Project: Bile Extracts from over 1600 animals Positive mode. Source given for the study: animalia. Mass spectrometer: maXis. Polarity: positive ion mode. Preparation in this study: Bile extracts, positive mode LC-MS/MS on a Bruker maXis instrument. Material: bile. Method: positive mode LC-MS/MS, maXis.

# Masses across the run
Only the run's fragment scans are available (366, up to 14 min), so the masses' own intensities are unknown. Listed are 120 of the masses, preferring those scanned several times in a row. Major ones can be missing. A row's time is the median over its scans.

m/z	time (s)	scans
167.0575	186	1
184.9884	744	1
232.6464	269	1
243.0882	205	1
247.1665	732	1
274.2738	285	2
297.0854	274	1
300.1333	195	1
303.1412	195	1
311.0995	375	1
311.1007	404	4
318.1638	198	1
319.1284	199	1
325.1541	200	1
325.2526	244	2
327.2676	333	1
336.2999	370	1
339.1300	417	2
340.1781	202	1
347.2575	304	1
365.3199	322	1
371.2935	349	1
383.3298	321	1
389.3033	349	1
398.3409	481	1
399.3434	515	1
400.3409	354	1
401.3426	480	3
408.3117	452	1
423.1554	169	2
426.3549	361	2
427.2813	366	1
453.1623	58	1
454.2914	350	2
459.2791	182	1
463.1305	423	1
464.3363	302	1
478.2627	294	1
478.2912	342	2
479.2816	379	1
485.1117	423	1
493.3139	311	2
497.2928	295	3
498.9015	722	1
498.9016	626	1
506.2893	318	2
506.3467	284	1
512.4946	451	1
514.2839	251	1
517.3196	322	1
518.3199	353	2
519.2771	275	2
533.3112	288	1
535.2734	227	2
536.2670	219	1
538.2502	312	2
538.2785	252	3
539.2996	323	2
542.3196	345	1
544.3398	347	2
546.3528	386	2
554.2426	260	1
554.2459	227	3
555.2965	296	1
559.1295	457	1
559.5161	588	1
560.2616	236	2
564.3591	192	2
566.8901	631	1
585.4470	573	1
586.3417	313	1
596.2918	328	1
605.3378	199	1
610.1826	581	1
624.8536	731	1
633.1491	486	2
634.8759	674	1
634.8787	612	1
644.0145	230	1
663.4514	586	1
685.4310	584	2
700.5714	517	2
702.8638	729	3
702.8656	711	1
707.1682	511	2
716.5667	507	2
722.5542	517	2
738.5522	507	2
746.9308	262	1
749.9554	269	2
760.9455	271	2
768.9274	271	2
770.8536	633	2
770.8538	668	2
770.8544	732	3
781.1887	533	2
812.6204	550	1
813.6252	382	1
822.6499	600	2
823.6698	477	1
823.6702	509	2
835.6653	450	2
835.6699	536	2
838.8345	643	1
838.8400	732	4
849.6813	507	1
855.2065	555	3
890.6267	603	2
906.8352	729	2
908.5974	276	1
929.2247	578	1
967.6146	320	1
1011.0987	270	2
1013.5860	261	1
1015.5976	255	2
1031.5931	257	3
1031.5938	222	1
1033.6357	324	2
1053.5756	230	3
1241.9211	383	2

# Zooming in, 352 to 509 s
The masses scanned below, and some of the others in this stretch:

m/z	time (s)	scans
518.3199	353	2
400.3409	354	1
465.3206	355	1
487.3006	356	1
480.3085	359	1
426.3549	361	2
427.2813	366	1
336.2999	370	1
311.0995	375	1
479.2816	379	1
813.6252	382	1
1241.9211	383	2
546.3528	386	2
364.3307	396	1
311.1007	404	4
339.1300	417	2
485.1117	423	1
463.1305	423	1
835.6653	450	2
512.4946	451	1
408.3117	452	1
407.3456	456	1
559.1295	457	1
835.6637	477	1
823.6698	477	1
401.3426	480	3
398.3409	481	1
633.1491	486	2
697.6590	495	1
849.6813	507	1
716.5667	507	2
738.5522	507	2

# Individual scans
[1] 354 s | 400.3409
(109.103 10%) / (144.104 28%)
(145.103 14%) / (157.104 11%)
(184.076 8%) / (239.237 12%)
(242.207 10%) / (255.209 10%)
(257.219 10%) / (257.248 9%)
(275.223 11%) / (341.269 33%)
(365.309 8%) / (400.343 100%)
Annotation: The ion is C23H46NO4+.

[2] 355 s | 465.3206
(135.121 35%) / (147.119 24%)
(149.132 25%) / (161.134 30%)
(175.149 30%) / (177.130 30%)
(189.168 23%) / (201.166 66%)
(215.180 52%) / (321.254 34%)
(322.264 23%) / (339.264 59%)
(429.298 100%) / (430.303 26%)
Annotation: Best ion formula, uncertain: C27H45O6+. Confidence 0.76.
Peaks: 429.298: C27H41O4+ loss of 2 H2O; 215.180: C16H23+; 201.166: C15H21+; 177.130: C12H17O+; 175.149: C13H19+; 161.134: C12H17+; 149.132: C11H17+; 147.119: C11H15+

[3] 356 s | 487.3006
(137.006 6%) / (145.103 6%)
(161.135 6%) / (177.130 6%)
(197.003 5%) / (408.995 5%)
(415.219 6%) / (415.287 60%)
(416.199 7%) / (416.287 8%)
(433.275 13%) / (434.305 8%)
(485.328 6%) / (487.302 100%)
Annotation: Best ion formula, uncertain: C27H44NaO6+. Another ion of the same compound would help confirm this. Confidence 0.74.
Peaks: 487.302: precursor; 161.135: C12H17+; 145.103: C11H13+

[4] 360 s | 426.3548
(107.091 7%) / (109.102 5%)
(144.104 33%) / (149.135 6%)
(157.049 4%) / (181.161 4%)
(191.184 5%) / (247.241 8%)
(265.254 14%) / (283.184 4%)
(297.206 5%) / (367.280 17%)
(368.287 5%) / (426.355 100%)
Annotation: Best ion formula, uncertain: C25H48NO4+.

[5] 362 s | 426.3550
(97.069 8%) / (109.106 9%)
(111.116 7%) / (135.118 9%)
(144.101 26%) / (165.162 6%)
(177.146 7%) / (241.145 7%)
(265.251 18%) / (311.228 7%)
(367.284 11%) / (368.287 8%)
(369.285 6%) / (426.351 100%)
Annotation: Mass differences fit C3H9N to 367.284. Small ions: 135.118 C10H15+. No confident formula. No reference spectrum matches.

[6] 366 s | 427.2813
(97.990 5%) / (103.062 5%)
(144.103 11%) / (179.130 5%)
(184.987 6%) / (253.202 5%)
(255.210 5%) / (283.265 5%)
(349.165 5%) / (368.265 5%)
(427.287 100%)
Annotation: Best ion formula, uncertain: C25H40NaO4+. Another ion of the same compound would help confirm this.

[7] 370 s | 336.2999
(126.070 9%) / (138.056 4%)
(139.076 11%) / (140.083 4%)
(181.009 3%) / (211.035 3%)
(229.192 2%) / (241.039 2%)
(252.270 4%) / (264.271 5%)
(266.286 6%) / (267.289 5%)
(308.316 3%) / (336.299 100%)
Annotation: Best ion formula, uncertain: C20H38N3O+. A better scan would help confirm this.

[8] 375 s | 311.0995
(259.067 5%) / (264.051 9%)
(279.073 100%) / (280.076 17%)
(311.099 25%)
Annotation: [M+H]+ of C15H13F3N2O2; best candidate, uncertain: COC(=O)c1cccnc1Nc1cccc(C(F)(F)F)c1C. Confidence 0.70.
Peaks: 311.099: precursor; 279.073: C14H10F3N2O+ loss of CH4O
Structure candidates for C15H13F3N2O2 [M+H]+, most likely first: COC(=O)c1cccnc1Nc1cccc(C(F)(F)F)c1C: 0.70; something else: 0.30

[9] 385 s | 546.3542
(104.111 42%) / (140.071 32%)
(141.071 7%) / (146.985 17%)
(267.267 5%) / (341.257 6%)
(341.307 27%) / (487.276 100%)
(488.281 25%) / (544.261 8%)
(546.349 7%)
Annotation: A weak lead: LPC 18:0, C26H54NO7P, [M+Na]+. Confidence 0.67.
Peaks: 487.276: C23H45NaO7P+ loss of C3H9N; 341.307: C21H41O3+; 267.267: C18H35O+; 146.985: C4H4O4P+; 140.071: C7H10NO2+

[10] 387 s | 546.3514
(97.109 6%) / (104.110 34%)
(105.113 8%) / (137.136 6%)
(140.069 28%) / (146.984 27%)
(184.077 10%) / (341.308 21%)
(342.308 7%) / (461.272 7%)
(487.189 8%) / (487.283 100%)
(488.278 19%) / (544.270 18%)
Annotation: A weak lead: LPC 18:0, C26H54NO7P, [M+Na]+. Confidence 0.51.
Peaks: 488.278: C22H44NNaO7P+ loss of C4H10; 487.283: C23H45NaO7P+ loss of C3H9N; 341.308: C21H41O3+; 184.077: C12H10NO+; 140.069: C5H11NNaO2+

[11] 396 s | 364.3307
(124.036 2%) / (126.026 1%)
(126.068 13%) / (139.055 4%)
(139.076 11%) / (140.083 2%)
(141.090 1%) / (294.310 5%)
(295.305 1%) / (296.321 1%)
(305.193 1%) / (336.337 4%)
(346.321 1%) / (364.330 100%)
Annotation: Mass differences fit H2O to 346.321, CO to 336.337. No confident formula. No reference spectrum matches.

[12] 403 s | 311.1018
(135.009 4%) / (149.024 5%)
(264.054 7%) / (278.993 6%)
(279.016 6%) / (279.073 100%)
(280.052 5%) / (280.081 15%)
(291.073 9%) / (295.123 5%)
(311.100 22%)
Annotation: [M+H]+ of C15H13F3N2O2; best candidate, uncertain: COC(=O)c1cccnc1Nc1cccc(C(F)(F)F)c1C. Confidence 0.67.
Peaks: 311.100: precursor; 279.073: C14H10F3N2O+ loss of CH4O
Structure candidates for C15H13F3N2O2 [M+H]+, most likely first: COC(=O)c1cccnc1Nc1cccc(C(F)(F)F)c1C: 0.67; something else: 0.33

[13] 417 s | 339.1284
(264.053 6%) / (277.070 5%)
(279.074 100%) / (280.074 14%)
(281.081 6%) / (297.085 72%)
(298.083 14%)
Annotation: Best ion formula, uncertain: C17H18F3N2O2+. Confidence 0.65.
Peaks: 297.085: C14H12F3N2O2+ loss of C3H6; 279.074: C14H10F3N2O+ loss of C3H8O
Structure candidates for C17H17F3N2O2 [M+H]+, most likely first: Cc1c(Nc2ncccc2C(=O)OC(C)C)cccc1C(F)(F)F: 0.24; something else: 0.76

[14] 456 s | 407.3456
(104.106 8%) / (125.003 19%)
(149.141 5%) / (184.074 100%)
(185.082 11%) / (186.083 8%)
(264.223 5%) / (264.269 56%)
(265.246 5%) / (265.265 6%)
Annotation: Small ions: 149.141 C5H17N4O+, 104.106 C5H14NO+. No confident formula. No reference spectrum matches.

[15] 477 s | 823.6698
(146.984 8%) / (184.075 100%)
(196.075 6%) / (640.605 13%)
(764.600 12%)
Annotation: Best ion formula, uncertain: C46H93N2NaO6P+. Confidence 0.89.
Peaks: 764.600: C43H84NNaO6P+ loss of C3H9N; 146.984: C4H4O4P+

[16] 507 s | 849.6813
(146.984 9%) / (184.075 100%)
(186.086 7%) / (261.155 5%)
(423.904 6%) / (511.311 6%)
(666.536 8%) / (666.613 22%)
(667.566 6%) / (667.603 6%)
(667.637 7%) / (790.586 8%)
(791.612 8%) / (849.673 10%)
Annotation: Best ion formula, uncertain: C48H95N2NaO6P+. Confidence 0.65.
Peaks: 791.612: C44H85N2NaO6P+ loss of C4H10

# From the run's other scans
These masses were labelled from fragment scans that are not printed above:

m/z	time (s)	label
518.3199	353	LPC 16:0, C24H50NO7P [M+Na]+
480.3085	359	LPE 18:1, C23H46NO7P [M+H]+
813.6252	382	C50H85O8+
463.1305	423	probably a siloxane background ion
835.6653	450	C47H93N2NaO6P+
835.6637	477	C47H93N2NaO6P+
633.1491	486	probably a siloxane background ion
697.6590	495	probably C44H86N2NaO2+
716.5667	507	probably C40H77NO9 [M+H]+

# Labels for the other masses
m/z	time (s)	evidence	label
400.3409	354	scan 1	probably C23H46NO4+
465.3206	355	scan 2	tentatively C27H45O6+
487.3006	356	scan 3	tentatively C27H44NaO6+
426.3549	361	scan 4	tentatively C25H48NO4+
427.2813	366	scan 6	tentatively C25H40NaO4+
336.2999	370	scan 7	tentatively C20H38N3O+
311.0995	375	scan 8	tentatively COC(=O)c1cccnc1Nc1cccc(C(F)(F)F)c1C, C15H13F3N2O2 [M+H]+
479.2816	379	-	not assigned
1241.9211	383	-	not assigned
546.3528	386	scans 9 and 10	tentatively LPC 18:0, C26H54NO7P [M+Na]+
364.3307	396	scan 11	not assigned
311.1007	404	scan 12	tentatively COC(=O)c1cccnc1Nc1cccc(C(F)(F)F)c1C, C15H13F3N2O2 [M+H]+
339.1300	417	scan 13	tentatively C17H18F3N2O2+
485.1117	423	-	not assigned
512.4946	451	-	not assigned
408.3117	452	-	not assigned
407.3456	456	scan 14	not assigned
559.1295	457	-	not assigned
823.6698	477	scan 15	tentatively C46H93N2NaO6P+
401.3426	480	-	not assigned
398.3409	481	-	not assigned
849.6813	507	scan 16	tentatively C48H95N2NaO6P+
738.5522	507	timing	probably [M+Na]+ of the molecule that gives 716.5667 (C40H77NO9)

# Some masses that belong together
- At 507 s, 2 masses probably come from one molecule, C40H77NO9: 716.5667 [M+H]+ and 738.5522 [M+Na]+.